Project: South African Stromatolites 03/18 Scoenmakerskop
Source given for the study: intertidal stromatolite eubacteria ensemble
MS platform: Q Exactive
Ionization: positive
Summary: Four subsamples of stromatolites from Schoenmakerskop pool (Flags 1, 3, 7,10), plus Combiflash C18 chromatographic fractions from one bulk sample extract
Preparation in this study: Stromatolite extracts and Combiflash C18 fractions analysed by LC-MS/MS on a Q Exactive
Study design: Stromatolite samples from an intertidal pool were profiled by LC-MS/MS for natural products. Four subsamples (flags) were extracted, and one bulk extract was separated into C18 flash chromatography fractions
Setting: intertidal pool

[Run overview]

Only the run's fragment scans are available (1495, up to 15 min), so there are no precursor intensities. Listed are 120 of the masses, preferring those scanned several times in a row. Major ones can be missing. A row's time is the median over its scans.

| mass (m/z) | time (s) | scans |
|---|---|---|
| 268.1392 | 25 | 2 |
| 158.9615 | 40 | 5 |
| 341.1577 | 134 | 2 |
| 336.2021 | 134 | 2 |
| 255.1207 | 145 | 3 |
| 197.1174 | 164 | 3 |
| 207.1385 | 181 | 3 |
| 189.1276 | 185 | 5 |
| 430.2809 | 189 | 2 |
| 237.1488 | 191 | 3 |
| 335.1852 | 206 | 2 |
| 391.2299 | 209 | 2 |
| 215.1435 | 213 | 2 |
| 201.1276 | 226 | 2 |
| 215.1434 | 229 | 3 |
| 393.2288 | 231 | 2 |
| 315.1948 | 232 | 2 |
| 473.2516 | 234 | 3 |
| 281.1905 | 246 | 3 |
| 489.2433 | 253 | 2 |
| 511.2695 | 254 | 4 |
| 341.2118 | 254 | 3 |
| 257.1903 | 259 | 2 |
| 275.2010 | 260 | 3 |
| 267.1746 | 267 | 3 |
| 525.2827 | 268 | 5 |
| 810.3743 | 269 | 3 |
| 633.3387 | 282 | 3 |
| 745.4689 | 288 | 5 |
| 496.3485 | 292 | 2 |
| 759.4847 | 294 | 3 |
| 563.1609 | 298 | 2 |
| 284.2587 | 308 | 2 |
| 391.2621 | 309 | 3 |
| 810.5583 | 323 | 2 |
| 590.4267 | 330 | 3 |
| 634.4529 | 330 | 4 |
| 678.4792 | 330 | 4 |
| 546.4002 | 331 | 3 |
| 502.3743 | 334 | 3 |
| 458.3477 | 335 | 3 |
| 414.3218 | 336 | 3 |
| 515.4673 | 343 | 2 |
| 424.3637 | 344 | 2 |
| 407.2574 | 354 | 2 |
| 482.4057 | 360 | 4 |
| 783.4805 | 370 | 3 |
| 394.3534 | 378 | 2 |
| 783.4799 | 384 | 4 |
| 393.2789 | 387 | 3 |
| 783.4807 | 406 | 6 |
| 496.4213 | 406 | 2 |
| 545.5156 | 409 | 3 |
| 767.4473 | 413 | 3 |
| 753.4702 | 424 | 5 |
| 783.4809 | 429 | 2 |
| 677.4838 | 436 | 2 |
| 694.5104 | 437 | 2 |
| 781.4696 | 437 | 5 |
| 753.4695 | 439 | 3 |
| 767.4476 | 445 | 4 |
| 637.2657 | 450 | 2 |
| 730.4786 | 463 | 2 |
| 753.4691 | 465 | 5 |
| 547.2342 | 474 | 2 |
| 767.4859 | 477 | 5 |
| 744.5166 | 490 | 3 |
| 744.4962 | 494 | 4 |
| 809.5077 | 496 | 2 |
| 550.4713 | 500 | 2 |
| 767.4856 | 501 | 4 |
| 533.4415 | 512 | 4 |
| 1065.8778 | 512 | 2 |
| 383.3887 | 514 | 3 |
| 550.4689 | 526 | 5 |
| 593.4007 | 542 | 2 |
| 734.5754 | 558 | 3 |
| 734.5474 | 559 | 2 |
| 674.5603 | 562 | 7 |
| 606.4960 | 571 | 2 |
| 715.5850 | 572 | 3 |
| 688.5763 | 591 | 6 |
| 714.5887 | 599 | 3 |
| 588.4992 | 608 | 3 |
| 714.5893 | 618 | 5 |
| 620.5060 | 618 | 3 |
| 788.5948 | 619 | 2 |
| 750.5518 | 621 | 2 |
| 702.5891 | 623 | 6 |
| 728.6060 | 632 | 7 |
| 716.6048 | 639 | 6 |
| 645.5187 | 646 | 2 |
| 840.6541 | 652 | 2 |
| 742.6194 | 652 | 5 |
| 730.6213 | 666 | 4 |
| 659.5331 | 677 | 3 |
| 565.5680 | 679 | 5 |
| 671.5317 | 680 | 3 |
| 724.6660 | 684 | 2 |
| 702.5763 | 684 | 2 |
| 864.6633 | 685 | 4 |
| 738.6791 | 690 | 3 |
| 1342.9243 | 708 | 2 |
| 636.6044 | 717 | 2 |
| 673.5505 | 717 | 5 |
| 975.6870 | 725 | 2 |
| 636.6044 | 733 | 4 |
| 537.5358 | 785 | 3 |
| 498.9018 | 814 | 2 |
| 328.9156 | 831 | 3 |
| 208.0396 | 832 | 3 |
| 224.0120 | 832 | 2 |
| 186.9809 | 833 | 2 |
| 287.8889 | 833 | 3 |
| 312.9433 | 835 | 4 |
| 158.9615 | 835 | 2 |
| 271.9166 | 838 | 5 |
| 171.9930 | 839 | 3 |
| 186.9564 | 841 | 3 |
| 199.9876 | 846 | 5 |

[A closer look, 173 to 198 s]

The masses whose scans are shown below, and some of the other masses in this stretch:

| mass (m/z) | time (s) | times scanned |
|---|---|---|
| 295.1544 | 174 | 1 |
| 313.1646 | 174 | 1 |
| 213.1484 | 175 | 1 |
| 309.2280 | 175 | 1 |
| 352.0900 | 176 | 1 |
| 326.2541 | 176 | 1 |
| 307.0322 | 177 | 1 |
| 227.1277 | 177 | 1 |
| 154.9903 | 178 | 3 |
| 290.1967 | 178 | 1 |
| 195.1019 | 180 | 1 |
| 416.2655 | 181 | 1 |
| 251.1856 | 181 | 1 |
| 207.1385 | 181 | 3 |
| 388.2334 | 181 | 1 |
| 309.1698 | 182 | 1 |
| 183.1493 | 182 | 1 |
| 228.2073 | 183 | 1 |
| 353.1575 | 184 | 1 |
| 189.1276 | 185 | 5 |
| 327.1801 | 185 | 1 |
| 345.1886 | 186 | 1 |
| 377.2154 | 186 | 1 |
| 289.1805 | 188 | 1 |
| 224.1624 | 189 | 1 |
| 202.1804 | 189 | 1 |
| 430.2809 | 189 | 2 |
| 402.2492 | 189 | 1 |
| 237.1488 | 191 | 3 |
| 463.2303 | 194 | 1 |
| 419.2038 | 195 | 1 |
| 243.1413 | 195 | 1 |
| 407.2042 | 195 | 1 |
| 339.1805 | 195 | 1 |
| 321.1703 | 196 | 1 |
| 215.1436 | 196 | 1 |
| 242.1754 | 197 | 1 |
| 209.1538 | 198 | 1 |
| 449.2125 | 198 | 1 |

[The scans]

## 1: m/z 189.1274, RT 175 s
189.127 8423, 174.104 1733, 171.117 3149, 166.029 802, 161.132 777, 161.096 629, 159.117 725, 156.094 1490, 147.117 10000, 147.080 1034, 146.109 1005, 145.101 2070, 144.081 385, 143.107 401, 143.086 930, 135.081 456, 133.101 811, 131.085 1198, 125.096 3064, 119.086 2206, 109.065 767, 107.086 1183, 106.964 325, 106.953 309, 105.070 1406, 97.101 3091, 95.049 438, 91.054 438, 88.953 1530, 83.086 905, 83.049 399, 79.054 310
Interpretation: Ion formula C13H17O+; adduct and structure open.
Fragment ions:
83.086 C6H11+
91.054 C7H7+ loss of C6H10O
95.049 C6H7O+ loss of C7H10
97.101 C7H13+ loss of C6H4O
105.070 C8H9+ loss of C5H8O
107.086 C8H11+ loss of C5H6O
109.065 C7H9O+ loss of C6H8
119.086 C9H11+ loss of C4H6O
125.096 C8H13O+ loss of C5H4
131.085 C10H11+ loss of C3H6O
133.101 C10H13+ loss of C3H4O
135.081 C9H11O+ loss of C4H6
143.086 C11H11+ loss of C2H6O
145.101 C11H13+ loss of C2H4O
146.109 C11H14+•
147.080 C10H11O+ loss of C3H6
147.117 C11H15+ loss of C2H2O
156.094 C12H12+•
159.117 C12H15+ loss of CH2O
161.096 C11H13O+ loss of C2H4
161.132 C12H17+ loss of CO
171.117 C13H15+ loss of H2O
174.104 C12H14O+•
189.127 precursor

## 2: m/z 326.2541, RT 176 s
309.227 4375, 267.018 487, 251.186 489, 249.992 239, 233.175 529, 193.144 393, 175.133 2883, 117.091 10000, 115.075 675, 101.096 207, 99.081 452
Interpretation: Tentatively PPG (5), CC(O)COC(C)COC(C)COC(C)COC(C)CO or a related isomer (C15H32O6, [M+NH4]+). Likely class: Organooxygen compounds.
Fragment ions:
99.081 C6H11O+
115.075 C6H11O2+
117.091 C6H13O2+
175.133 C9H19O3+
233.175 C12H25O4+
251.186 C12H27O5+ loss of C3H9NO
309.227 C15H33O6+ loss of NH3
Structure candidates for C15H32O6 [M+NH4]+, most likely first:
33% PPG (5), CC(O)COC(C)COC(C)COC(C)COC(C)CO
22% OCCCOCCCOCCCOCCCOCCCO
6% CC(O)COCC(C)OCC(C)OCC(C)OCC(C)O (in silico)
4% CC(O)COC(C)COCC(C)OCC(C)OCC(C)O
3% CC(O)COCC(C)OC(C)COCC(C)OC(C)CO
32% other

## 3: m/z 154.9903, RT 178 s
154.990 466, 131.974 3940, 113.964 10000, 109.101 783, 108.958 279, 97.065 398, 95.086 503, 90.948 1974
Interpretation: Probably not a sample metabolite as such: iron adduct ion, FeC4H7N2O+.

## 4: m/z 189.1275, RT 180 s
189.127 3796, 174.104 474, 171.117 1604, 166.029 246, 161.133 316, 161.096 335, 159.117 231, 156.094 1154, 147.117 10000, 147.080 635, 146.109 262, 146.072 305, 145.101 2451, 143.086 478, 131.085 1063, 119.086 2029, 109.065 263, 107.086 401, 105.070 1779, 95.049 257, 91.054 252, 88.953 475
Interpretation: Ion formula C13H17O+; adduct and structure open.
Fragment ions:
105.070 C8H9+ loss of C5H8O
107.086 C8H11+ loss of C5H6O
119.086 C9H11+ loss of C4H6O
131.085 C10H11+ loss of C3H6O
143.086 C11H11+ loss of C2H6O
145.101 C11H13+ loss of C2H4O
147.080 C10H11O+ loss of C3H6
147.117 C11H15+ loss of C2H2O
156.094 C12H12+•
171.117 C13H15+ loss of H2O
189.127 precursor

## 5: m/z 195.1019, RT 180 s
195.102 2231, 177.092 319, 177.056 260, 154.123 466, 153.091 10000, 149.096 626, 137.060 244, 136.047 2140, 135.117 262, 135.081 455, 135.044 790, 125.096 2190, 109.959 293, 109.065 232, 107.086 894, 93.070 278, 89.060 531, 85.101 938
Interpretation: Ion formula C11H15O3+; adduct and structure open.
Fragment ions:
107.086 C8H11+ loss of C3H4O3
125.096 C8H13O+ loss of C3H2O2
135.044 C8H7O2+ loss of C3H8O
135.081 C9H11O+ loss of C2H4O2
149.096 C10H13O+ loss of CH2O2
153.091 C9H13O2+ loss of C2H2O
195.102 precursor

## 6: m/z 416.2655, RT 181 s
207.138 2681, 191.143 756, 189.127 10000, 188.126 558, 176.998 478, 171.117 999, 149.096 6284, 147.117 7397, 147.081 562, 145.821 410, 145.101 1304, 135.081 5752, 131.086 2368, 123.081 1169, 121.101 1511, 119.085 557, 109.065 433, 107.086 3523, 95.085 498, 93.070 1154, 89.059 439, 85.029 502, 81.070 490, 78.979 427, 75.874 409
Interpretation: Likely formula C21H34O7 ([M+NH4]+, ion C21H38NO7+).
Fragment ions:
81.070 C6H9+
85.029 C4H5O2+
89.059 C4H9O2+
93.070 C7H9+
95.085 C7H11+
107.086 C8H11+
109.065 C7H9O+
119.085 C9H11+
121.101 C9H13+
123.081 C8H11O+
131.086 C10H11+
135.081 C9H11O+
145.101 C11H13+
147.081 C10H11O+
147.117 C11H15+
149.096 C10H13O+
171.117 C13H15+
189.127 C13H17O+
191.143 C13H19O+
207.138 C13H19O2+

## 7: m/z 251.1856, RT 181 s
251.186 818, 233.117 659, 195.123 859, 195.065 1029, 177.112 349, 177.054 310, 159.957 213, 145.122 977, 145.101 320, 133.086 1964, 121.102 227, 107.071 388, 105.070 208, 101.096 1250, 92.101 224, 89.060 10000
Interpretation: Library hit: Tetraethyleneglycol monobutyl ether; C12H26O5; [M+H]+; CCCCOCCOCCOCCOCCO.
Fragment ions:
89.060 C4H9O2+ (*CCOCCO)
101.096 C6H13O+ (*CCOCCCC)
107.071 C4H11O3+ (*OCCOCCO)
133.086 C6H13O3+ (*CCOCCOCCO)
145.122 C8H17O2+ (*CCOCCOCCCC)
177.112 C8H17O4+ (*CCOCCOCCOCCO)
195.123 C8H19O5+ (*OCCOCCOCCOCCO)
251.186 precursor

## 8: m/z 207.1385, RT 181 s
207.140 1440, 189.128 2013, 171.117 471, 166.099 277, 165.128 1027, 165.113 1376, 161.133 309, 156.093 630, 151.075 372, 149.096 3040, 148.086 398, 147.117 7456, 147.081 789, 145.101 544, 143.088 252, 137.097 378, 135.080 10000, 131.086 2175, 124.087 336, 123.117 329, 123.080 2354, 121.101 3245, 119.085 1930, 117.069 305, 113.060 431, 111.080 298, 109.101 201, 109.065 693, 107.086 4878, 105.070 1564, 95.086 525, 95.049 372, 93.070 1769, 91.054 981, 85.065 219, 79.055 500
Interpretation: Ion formula C13H19O2+; adduct and structure open.
Fragment ions:
79.055 C6H7+
91.054 C7H7+
93.070 C7H9+
95.086 C7H11+
105.070 C8H9+
107.086 C8H11+
109.065 C7H9O+ loss of C6H10O
113.060 C6H9O2+ loss of C7H10
119.085 C9H11+ loss of C4H8O2
121.101 C9H13+ loss of C4H6O2
123.080 C8H11O+ loss of C5H8O
131.086 C10H11+ loss of C3H8O2
135.080 C9H11O+ loss of C4H8O
145.101 C11H13+ loss of C2H6O2
147.081 C10H11O+ loss of C3H8O
147.117 C11H15+ loss of C2H4O2
149.096 C10H13O+ loss of C3H6O
165.128 C11H17O+ loss of C2H2O
171.117 C13H15+ loss of 2 H2O
189.128 C13H17O+ loss of H2O
207.140 precursor

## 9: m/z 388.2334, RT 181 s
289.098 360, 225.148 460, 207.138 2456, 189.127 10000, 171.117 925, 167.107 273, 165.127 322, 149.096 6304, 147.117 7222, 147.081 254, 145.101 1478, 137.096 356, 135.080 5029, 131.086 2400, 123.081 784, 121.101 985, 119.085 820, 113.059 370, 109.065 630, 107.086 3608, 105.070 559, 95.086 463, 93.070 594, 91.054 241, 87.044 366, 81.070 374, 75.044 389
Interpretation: Ion formula C19H34NO7+; adduct and structure open.
Fragment ions:
93.070 C7H9+
95.086 C7H11+
105.070 C8H9+
107.086 C8H11+
109.065 C7H9O+
119.085 C9H11+
121.101 C9H13+
123.081 C8H11O+
131.086 C10H11+
135.080 C9H11O+
145.101 C11H13+
147.117 C11H15+
149.096 C10H13O+
171.117 C13H15+
189.127 C13H17O+
207.138 C13H19O2+
225.148 C13H21O3+

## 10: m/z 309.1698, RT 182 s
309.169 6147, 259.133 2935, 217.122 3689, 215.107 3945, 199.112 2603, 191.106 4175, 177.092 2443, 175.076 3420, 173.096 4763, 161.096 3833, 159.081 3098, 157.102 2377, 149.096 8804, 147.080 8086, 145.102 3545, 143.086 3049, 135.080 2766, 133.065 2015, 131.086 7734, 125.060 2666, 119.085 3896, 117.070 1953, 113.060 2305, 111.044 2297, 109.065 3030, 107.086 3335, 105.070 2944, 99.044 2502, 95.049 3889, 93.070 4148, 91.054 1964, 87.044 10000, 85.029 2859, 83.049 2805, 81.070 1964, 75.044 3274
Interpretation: Ion formula C17H25O5+; adduct and structure open.
Fragment ions:
75.044 C3H7O2+
81.070 C6H9+
83.049 C5H7O+
85.029 C4H5O2+
87.044 C4H7O2+
91.054 C7H7+
93.070 C7H9+
95.049 C6H7O+
99.044 C5H7O2+
105.070 C8H9+
107.086 C8H11+
109.065 C7H9O+
111.044 C6H7O2+
113.060 C6H9O2+
117.070 C9H9+
119.085 C9H11+
125.060 C7H9O2+
131.086 C10H11+
133.065 C9H9O+
135.080 C9H11O+
143.086 C11H11+
145.102 C11H13+
147.080 C10H11O+
149.096 C10H13O+
157.102 C12H13+
159.081 C11H11O+
161.096 C11H13O+
173.096 C12H13O+
175.076 C11H11O2+
177.092 C11H13O2+
191.106 C12H15O2+
199.112 C14H15O+
215.107 C14H15O2+
217.122 C14H17O2+ loss of C3H8O3
259.133 C16H19O3+
309.169 precursor

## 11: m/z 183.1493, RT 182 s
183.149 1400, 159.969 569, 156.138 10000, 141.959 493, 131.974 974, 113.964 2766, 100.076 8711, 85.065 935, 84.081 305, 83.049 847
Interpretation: Likely formula C10H18N2O ([M+H]+, ion C10H19N2O+).
Fragment ions:
83.049 C5H7O+
85.065 C5H9O+ loss of C5H10N2
100.076 C5H10NO+ loss of C5H9N
156.138 C9H18NO+ loss of HCN
183.149 precursor

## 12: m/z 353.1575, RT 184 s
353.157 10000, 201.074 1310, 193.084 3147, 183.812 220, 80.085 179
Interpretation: Ion formula probably C16H26NaO7+.
Fragment ions:
193.084 C9H14NaO3+
201.074 C7H14NaO5+
353.157 precursor

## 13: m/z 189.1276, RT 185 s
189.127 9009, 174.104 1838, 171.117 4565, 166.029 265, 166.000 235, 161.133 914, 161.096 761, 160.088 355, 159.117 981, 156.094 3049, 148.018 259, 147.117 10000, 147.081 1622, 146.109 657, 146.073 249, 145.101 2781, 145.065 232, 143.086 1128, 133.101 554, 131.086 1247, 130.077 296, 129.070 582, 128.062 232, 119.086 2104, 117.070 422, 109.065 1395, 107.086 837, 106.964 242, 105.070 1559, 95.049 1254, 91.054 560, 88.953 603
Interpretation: Ion formula C13H17O+; adduct and structure open.
Fragment ions:
91.054 C7H7+ loss of C6H10O
95.049 C6H7O+ loss of C7H10
105.070 C8H9+ loss of C5H8O
107.086 C8H11+ loss of C5H6O
109.065 C7H9O+ loss of C6H8
117.070 C9H9+ loss of C4H8O
119.086 C9H11+ loss of C4H6O
129.070 C10H9+ loss of C3H8O
131.086 C10H11+ loss of C3H6O
133.101 C10H13+ loss of C3H4O
143.086 C11H11+ loss of C2H6O
145.101 C11H13+ loss of C2H4O
147.081 C10H11O+ loss of C3H6
147.117 C11H15+ loss of C2H2O
156.094 C12H12+•
159.117 C12H15+ loss of CH2O
161.096 C11H13O+ loss of C2H4
161.133 C12H17+ loss of CO
171.117 C13H15+ loss of H2O
174.104 C12H14O+•
189.127 precursor

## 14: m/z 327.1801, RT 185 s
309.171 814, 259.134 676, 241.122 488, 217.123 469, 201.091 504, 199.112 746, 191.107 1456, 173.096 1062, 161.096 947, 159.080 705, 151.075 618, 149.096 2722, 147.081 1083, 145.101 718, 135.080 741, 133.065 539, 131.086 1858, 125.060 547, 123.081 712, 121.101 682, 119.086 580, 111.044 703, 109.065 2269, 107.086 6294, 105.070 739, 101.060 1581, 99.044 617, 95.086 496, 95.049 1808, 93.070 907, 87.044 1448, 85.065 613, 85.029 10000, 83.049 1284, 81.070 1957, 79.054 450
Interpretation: Ion formula C17H27O6+; adduct and structure open.
Fragment ions:
79.054 C6H7+
81.070 C6H9+
83.049 C5H7O+
85.029 C4H5O2+
85.065 C5H9O+
87.044 C4H7O2+
93.070 C7H9+
95.049 C6H7O+
95.086 C7H11+
99.044 C5H7O2+
101.060 C5H9O2+
105.070 C8H9+
107.086 C8H11+
109.065 C7H9O+
111.044 C6H7O2+
119.086 C9H11+
121.101 C9H13+
123.081 C8H11O+
125.060 C7H9O2+
131.086 C10H11+
133.065 C9H9O+
135.080 C9H11O+
145.101 C11H13+
147.081 C10H11O+
149.096 C10H13O+
151.075 C9H11O2+
159.080 C11H11O+
161.096 C11H13O+
173.096 C12H13O+
191.107 C12H15O2+
199.112 C14H15O+
217.123 C14H17O2+
241.122 C16H17O2+
259.134 C16H19O3+
309.171 C17H25O5+ loss of H2O

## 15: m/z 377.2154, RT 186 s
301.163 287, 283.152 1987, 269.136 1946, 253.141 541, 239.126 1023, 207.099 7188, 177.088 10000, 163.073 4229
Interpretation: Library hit: COCN(CO)c1nc(N(COC)COC)nc(N(COC)COC)n1; C14H28N6O6; [M+H]+.
Fragment ions:
163.073 C6H7N6+
177.088 C7H9N6+
207.099 C8H11N6O+
283.152 C11H19N6O3+
301.163 C11H21N6O4+ loss of C3H8O2

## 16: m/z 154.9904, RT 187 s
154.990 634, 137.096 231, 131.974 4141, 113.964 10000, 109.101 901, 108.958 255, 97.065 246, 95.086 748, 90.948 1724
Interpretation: Probably not a sample metabolite as such: iron adduct ion, FeC4H7N2O+.

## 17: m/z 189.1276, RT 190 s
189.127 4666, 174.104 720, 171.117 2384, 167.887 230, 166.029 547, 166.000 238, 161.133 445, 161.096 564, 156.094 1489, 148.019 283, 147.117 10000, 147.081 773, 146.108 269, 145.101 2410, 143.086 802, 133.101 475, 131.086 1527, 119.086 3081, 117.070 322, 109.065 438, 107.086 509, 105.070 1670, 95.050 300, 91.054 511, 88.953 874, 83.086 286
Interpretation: Ion formula C13H17O+; adduct and structure open.
Fragment ions:
91.054 C7H7+ loss of C6H10O
105.070 C8H9+ loss of C5H8O
107.086 C8H11+ loss of C5H6O
109.065 C7H9O+ loss of C6H8
119.086 C9H11+ loss of C4H6O
131.086 C10H11+ loss of C3H6O
133.101 C10H13+ loss of C3H4O
143.086 C11H11+ loss of C2H6O
145.101 C11H13+ loss of C2H4O
147.081 C10H11O+ loss of C3H6
147.117 C11H15+ loss of C2H2O
156.094 C12H12+•
161.096 C11H13O+ loss of C2H4
161.133 C12H17+ loss of CO
171.117 C13H15+ loss of H2O
189.127 precursor

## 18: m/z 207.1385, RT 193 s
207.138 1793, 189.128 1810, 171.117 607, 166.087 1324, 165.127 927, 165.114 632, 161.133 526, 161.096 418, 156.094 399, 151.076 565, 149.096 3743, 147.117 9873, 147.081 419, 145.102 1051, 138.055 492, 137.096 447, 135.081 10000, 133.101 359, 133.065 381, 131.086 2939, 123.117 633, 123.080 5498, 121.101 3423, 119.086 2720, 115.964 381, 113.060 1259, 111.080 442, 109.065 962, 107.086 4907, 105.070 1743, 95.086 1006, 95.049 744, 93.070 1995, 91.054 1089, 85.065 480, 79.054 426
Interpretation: Ion formula C13H19O2+; adduct and structure open.
Fragment ions:
79.054 C6H7+
85.065 C5H9O+
91.054 C7H7+
93.070 C7H9+
95.049 C6H7O+
95.086 C7H11+
105.070 C8H9+
107.086 C8H11+
109.065 C7H9O+ loss of C6H10O
111.080 C7H11O+ loss of C6H8O
113.060 C6H9O2+ loss of C7H10
119.086 C9H11+ loss of C4H8O2
121.101 C9H13+ loss of C4H6O2
123.080 C8H11O+ loss of C5H8O
123.117 C9H15+ loss of C4H4O2
131.086 C10H11+ loss of C3H8O2
135.081 C9H11O+ loss of C4H8O
137.096 C9H13O+ loss of C4H6O
145.102 C11H13+ loss of C2H6O2
147.081 C10H11O+ loss of C3H8O
147.117 C11H15+ loss of C2H4O2
149.096 C10H13O+ loss of C3H6O
151.076 C9H11O2+ loss of C4H8
161.096 C11H13O+ loss of C2H6O
161.133 C12H17+ loss of CH2O2
165.127 C11H17O+ loss of C2H2O
171.117 C13H15+ loss of 2 H2O
189.128 C13H17O+ loss of H2O
207.138 precursor

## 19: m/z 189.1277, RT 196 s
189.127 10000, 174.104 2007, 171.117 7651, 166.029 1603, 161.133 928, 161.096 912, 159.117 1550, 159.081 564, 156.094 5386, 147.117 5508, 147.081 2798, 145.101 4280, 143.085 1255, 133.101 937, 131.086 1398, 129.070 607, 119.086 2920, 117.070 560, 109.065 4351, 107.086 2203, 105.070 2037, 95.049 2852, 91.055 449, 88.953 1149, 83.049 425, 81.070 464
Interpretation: Ion formula C13H17O+; adduct and structure open.
Fragment ions:
81.070 C6H9+
83.049 C5H7O+
91.055 C7H7+ loss of C6H10O
95.049 C6H7O+ loss of C7H10
105.070 C8H9+ loss of C5H8O
107.086 C8H11+ loss of C5H6O
109.065 C7H9O+ loss of C6H8
117.070 C9H9+ loss of C4H8O
119.086 C9H11+ loss of C4H6O
129.070 C10H9+ loss of C3H8O
131.086 C10H11+ loss of C3H6O
133.101 C10H13+ loss of C3H4O
143.085 C11H11+ loss of C2H6O
145.101 C11H13+ loss of C2H4O
147.081 C10H11O+ loss of C3H6
147.117 C11H15+ loss of C2H2O
156.094 C12H12+•
159.081 C11H11O+ loss of C2H6
159.117 C12H15+ loss of CH2O
161.096 C11H13O+ loss of C2H4
161.133 C12H17+ loss of CO
171.117 C13H15+ loss of H2O
174.104 C12H14O+•
189.127 precursor

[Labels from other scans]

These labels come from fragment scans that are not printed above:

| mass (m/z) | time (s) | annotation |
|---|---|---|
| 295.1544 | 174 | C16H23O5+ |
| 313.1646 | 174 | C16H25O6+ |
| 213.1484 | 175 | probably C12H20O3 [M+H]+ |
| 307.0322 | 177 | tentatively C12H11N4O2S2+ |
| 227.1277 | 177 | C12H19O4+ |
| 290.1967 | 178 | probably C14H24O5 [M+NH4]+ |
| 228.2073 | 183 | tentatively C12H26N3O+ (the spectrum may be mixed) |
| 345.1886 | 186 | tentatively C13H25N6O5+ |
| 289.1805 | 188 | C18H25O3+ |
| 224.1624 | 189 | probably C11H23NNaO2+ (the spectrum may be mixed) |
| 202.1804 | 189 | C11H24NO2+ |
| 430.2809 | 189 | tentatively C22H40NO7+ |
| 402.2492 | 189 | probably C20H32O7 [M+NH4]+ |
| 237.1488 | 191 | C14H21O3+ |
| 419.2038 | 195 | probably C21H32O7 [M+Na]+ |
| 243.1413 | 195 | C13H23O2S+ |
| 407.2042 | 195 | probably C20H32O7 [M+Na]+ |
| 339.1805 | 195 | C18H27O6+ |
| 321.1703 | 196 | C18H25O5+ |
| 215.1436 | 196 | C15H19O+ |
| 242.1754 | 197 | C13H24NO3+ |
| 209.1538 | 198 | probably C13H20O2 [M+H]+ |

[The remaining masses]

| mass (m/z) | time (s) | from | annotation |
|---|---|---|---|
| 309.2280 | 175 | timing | probably [M+H]+ of the molecule that gives 326.2541 (tentatively PPG (5) or an isomer), usually a lab contaminant |
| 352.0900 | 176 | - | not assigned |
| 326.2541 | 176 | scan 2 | tentatively PPG (5) or an isomer, C15H32O6 [M+NH4]+, usually a lab contaminant |
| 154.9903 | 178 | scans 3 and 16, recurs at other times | probably an iron adduct ion (perhaps background, or a peak's tail) |
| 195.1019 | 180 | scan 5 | C11H15O3+ |
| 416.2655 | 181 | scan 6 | probably C21H34O7 [M+NH4]+ |
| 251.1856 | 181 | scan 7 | putatively Tetraethyleneglycol monobutyl ether, C12H26O5 [M+H]+, usually a lab contaminant |
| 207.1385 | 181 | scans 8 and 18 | C13H19O2+ |
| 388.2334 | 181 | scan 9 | C19H34NO7+ |
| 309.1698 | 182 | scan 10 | C17H25O5+ |
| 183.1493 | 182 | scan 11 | probably C10H18N2O [M+H]+ |
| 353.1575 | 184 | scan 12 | tentatively C16H26NaO7+ |
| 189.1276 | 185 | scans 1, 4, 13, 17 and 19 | C13H17O+ |
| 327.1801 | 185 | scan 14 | C17H27O6+ |
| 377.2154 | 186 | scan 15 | putatively COCN(CO)c1nc(N(COC)COC)nc(N(COC)COC)n1, C14H28N6O6 [M+H]+, usually a lab contaminant |
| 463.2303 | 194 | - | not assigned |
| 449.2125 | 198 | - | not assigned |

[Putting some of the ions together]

- At 176 s, 2 masses probably come from one molecule, tentatively PPG (5) or an isomer (C15H32O6), usually a lab contaminant: 326.2541 [M+NH4]+ and 309.2280 [M+H]+.